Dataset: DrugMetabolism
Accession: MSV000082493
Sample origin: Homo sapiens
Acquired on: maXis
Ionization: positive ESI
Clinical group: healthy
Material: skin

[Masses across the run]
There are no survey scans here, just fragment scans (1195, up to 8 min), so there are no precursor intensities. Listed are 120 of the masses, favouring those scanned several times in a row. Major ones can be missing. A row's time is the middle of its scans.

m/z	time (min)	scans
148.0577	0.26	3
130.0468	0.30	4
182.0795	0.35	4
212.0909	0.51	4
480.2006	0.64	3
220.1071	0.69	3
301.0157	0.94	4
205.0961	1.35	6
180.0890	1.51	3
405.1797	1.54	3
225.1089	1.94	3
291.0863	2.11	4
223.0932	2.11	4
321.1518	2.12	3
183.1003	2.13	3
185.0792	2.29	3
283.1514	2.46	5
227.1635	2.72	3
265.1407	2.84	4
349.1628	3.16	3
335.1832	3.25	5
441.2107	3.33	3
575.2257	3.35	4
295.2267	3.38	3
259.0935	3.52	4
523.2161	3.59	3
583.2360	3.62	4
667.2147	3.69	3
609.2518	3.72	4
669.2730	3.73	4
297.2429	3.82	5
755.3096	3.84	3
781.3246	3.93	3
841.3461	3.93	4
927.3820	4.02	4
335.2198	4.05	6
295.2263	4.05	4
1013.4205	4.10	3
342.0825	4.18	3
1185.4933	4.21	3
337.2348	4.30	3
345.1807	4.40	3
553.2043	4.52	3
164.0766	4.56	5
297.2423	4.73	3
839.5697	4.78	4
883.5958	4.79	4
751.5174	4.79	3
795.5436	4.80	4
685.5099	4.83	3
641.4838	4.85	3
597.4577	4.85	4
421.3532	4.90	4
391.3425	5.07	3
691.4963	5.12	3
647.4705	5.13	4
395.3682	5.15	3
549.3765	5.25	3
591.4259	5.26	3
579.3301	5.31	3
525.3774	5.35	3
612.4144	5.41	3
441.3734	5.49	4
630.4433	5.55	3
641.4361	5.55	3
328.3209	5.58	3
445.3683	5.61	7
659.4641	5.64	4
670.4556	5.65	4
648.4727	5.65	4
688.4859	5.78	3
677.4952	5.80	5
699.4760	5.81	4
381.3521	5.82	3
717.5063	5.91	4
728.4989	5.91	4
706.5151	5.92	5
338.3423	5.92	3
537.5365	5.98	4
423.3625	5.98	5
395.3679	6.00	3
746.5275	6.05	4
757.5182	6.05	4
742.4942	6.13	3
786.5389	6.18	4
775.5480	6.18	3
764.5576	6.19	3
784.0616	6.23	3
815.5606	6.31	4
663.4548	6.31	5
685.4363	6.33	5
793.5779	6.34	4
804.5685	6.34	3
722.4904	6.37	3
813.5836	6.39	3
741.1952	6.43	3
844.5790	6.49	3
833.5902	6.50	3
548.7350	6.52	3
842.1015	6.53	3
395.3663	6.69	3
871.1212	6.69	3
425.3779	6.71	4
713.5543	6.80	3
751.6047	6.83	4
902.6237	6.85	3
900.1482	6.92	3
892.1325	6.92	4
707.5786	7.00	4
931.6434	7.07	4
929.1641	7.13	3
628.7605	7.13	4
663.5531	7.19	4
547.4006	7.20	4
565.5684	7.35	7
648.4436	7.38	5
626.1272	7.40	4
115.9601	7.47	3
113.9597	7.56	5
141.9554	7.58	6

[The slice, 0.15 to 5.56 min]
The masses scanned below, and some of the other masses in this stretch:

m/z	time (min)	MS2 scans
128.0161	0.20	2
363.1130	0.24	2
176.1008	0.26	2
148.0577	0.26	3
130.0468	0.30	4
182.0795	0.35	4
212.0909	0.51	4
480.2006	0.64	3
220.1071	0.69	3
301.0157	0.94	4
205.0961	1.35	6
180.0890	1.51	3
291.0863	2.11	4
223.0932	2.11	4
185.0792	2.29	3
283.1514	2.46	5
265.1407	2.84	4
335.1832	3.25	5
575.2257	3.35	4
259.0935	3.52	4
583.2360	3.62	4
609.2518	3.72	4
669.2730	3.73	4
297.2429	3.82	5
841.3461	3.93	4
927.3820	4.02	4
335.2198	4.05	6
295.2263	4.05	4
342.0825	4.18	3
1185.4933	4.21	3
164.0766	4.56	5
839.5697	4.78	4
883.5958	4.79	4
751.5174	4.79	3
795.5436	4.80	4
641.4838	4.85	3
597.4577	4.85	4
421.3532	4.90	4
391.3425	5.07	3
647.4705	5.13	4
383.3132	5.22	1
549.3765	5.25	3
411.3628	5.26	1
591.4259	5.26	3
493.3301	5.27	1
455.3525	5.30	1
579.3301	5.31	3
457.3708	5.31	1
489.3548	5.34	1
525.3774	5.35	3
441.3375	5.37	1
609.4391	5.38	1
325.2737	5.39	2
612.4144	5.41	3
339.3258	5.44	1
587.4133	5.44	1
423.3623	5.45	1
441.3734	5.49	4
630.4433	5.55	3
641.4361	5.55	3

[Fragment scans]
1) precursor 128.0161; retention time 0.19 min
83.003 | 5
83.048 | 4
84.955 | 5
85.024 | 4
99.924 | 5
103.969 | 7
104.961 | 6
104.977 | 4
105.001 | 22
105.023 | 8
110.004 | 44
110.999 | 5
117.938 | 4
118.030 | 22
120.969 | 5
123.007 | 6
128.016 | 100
Composition C5H6NOS+; not identified further. A better scan would help confirm this.

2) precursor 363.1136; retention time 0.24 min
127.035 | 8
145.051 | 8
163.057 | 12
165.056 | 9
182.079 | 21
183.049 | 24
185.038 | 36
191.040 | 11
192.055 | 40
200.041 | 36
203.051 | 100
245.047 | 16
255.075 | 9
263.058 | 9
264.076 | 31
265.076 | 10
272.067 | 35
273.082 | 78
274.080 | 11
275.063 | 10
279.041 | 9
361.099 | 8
Losses from the precursor: C6H12O6 to 183.049. Tentative formulas, best first: C16H19N4O4S+, score 0.14. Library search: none.

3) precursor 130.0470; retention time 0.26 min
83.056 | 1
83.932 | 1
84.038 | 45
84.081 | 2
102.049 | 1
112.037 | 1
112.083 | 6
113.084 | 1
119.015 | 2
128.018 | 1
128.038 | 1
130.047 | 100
Composition C3H9NNaO3+; not identified further. A better scan would help confirm this.

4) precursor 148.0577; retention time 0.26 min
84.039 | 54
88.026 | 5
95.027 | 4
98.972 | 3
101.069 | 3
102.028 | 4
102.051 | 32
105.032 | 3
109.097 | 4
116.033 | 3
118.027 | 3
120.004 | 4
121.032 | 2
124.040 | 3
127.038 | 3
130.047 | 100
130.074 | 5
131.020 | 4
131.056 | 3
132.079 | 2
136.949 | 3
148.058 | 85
Best ion formula, uncertain: C3H11NNaO4+. Another ion of the same compound would help confirm this.
Peaks:
- m/z 130.047 C3H9NNaO3+
- m/z 148.058 precursor

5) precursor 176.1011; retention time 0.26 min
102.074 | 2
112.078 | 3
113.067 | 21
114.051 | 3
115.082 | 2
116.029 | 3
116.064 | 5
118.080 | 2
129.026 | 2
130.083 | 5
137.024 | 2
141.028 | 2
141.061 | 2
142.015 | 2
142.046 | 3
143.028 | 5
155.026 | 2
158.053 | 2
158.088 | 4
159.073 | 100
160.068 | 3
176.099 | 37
Best ion formula, uncertain: C6H14N3O3+. A better scan would help confirm this.

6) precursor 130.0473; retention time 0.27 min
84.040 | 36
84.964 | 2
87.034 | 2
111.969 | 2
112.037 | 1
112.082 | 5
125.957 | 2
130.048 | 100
Composition C3H9NNaO3+; not identified further. A better scan would help confirm this.

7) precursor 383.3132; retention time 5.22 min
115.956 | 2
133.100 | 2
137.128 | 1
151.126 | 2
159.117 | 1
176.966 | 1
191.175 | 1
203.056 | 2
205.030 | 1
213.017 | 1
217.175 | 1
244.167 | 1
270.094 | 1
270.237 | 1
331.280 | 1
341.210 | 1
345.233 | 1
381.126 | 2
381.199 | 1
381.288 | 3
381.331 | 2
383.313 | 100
Best ion formula, uncertain: C23H43O4+. A better scan would help confirm this.

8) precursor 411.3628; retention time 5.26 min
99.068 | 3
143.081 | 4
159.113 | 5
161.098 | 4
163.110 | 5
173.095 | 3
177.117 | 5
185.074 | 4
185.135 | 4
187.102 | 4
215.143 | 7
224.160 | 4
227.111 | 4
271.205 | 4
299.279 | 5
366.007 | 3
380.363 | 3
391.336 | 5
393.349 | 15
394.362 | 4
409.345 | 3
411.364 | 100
Best ion formula, uncertain: C29H47O+.

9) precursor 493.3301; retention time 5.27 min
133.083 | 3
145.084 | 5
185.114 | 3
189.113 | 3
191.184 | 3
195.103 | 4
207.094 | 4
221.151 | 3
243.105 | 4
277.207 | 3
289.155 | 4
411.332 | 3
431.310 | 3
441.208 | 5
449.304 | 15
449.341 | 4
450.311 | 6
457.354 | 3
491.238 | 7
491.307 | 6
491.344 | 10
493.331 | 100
Best ion formula, uncertain: C30H46NaO4+. Another ion of the same compound would help confirm this.

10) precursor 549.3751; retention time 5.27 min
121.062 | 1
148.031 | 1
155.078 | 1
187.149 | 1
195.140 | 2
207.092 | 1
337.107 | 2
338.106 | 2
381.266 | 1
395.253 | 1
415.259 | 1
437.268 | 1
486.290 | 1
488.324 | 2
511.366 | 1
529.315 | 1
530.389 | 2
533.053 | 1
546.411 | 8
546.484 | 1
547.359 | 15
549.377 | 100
Best ion formula, uncertain: C32H53O7+. A better scan would help confirm this.

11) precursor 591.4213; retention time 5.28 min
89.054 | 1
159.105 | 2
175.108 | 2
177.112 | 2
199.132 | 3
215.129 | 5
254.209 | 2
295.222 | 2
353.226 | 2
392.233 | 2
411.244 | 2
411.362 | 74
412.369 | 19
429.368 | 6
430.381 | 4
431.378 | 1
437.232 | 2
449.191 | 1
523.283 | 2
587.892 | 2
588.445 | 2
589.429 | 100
Likely formula C35H58O7 ([M+H]+, ion C35H59O7+).

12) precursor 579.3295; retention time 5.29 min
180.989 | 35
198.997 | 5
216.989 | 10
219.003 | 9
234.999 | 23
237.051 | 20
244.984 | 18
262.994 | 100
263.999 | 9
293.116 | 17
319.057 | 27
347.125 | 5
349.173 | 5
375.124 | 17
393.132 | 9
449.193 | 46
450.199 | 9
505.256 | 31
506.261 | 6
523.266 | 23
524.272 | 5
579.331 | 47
Best ion formula, uncertain: C28H52O10P+.
Peaks:
- m/z 180.989 C4H6O6P+
- m/z 216.989 C7H6O6P+
- m/z 219.003 C7H8O6P+
- m/z 234.999 C7H8O7P+
- m/z 244.984 C8H6O7P+
- m/z 347.125 C15H24O7P+
- m/z 349.173 C16H30O6P+
- m/z 393.132 C16H26O9P+
- m/z 449.193 C20H34O9P+
- m/z 505.256 C24H42O9P+
- m/z 523.266 C24H44O10P+
- m/z 579.331 precursor

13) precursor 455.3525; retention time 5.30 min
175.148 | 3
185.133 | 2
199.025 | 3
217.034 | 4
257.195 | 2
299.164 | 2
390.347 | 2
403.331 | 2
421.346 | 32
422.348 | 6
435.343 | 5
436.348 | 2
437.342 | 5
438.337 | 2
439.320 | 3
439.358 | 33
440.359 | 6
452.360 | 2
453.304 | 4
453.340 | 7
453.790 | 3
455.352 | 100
Best ion formula, uncertain: C30H47O3+. A better scan would help confirm this.

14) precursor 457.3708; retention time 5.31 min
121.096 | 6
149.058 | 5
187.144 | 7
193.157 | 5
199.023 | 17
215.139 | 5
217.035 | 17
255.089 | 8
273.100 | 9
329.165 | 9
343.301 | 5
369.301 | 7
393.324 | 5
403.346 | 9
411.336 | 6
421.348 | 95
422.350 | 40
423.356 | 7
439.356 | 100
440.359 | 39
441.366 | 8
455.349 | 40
Composition C30H49O3+; not identified further. A better scan would help confirm this.
Peaks:
- m/z 149.058 C9H9O2+
- m/z 193.157 C13H21O+
- m/z 343.301 C24H39O+
- m/z 421.348 C30H45O+
- m/z 439.356 C30H47O2+

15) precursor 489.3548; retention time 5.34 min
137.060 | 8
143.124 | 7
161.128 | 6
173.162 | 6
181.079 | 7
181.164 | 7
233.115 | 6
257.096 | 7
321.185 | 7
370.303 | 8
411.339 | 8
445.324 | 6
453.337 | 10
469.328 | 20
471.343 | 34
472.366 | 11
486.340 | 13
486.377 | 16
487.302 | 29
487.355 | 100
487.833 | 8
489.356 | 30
Best ion formula, uncertain: C30H49O5+. A better scan would help confirm this. Some main peaks are unassigned, so the spectrum may be mixed.

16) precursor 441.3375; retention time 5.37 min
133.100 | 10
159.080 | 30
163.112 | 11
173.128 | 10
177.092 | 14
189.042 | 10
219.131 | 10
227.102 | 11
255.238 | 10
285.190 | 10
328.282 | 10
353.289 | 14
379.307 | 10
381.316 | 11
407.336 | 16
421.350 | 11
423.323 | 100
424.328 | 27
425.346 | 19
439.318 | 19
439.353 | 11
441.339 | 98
Best ion formula, uncertain: C29H45O3+.

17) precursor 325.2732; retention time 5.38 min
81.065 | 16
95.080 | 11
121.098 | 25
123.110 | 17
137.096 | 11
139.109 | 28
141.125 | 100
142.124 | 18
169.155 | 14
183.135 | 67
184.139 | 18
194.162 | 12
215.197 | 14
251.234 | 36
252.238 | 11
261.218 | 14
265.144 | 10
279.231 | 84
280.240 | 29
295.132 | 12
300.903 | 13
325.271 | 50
Composition C20H37O3+; not identified further. Some main peaks are unassigned, so the spectrum may be mixed.

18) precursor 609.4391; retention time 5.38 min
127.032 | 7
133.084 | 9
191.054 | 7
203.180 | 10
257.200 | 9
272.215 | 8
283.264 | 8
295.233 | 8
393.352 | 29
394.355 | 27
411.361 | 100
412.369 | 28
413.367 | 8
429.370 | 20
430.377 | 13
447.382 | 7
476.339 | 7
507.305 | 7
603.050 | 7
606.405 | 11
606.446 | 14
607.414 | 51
Best ion formula, uncertain: C35H61O8+. A better scan would help confirm this.
Peaks:
- m/z 191.054 C7H11O6+
- m/z 203.180 C15H23+
- m/z 283.264 C18H35O2+
- m/z 411.361 C29H47O+
- m/z 429.370 C29H49O2+
- m/z 447.382 C29H51O3+

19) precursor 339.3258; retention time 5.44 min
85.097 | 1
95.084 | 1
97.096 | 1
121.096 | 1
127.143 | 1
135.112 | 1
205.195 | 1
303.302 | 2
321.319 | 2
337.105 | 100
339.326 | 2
Composition C22H43O2+; not identified further. A better scan would help confirm this. Some main peaks are unassigned, so the spectrum may be mixed.

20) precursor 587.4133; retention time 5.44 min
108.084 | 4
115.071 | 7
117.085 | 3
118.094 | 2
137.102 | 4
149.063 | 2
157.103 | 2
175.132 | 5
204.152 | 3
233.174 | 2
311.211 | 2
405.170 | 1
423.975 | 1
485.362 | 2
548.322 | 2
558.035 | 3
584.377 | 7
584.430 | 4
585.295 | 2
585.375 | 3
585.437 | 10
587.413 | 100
Best ion formula, uncertain: C30H60NaO9+. A better scan would help confirm this.

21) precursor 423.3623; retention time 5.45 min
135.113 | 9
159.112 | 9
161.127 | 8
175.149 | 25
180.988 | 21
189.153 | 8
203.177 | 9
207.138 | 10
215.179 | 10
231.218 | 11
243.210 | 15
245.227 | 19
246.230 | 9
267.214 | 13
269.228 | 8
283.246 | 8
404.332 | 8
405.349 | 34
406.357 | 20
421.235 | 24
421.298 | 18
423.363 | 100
Best ion formula, uncertain: C30H47O+.

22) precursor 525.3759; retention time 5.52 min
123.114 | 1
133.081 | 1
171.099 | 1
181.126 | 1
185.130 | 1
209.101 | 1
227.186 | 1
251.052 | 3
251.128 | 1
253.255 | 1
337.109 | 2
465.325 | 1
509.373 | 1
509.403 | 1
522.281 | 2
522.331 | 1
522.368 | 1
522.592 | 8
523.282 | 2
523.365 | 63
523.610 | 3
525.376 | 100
Best ion formula, uncertain: C28H54NaO7+. A better scan would help confirm this.

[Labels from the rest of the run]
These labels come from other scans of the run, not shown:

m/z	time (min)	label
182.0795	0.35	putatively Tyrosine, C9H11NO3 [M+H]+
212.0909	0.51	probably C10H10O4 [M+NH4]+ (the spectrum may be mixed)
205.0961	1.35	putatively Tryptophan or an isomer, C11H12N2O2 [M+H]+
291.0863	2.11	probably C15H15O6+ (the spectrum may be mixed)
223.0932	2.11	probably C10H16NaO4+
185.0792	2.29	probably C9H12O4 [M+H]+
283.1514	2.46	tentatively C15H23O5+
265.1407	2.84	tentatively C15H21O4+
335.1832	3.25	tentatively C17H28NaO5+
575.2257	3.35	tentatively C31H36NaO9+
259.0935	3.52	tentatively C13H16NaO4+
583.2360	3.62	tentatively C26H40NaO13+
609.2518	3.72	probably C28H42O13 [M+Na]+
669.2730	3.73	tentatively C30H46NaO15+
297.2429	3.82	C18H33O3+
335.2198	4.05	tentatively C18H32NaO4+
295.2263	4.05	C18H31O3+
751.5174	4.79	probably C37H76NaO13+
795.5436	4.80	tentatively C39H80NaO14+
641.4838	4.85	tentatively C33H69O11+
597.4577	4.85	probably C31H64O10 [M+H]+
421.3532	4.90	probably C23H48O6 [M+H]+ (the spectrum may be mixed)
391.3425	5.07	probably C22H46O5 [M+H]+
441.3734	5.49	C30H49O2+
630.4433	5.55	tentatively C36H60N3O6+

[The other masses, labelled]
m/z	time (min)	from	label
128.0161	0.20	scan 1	probably C5H6NOS+
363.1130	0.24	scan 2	unknown
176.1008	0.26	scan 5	tentatively C6H14N3O3+
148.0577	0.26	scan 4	tentatively C3H11NNaO4+
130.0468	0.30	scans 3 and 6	probably C3H9NNaO3+
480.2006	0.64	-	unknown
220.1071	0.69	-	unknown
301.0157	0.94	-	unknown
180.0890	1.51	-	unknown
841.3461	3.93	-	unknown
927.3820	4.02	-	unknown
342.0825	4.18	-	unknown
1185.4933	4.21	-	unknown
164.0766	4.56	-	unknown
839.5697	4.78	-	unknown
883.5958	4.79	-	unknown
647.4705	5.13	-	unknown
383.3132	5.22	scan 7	tentatively C23H43O4+
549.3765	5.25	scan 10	tentatively C32H53O7+
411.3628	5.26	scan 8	tentatively C29H47O+
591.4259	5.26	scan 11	probably C35H58O7 [M+H]+
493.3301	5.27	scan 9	tentatively C30H46NaO4+
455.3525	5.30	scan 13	tentatively C30H47O3+
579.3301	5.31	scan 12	tentatively C28H52O10P+
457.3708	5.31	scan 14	probably C30H49O3+
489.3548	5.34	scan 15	tentatively C30H49O5+ (the spectrum may be mixed)
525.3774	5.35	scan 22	tentatively C28H54NaO7+, in a PEG-type series, so probably a contaminant
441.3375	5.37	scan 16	tentatively C29H45O3+
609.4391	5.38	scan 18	tentatively C35H61O8+
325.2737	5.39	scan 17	probably C20H37O3+ (the spectrum may be mixed)
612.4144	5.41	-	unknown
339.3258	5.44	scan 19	probably C22H43O2+ (the spectrum may be mixed)
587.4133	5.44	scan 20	tentatively C30H60NaO9+, in a PEG-type series, so probably a contaminant
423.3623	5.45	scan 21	tentatively C30H47O+
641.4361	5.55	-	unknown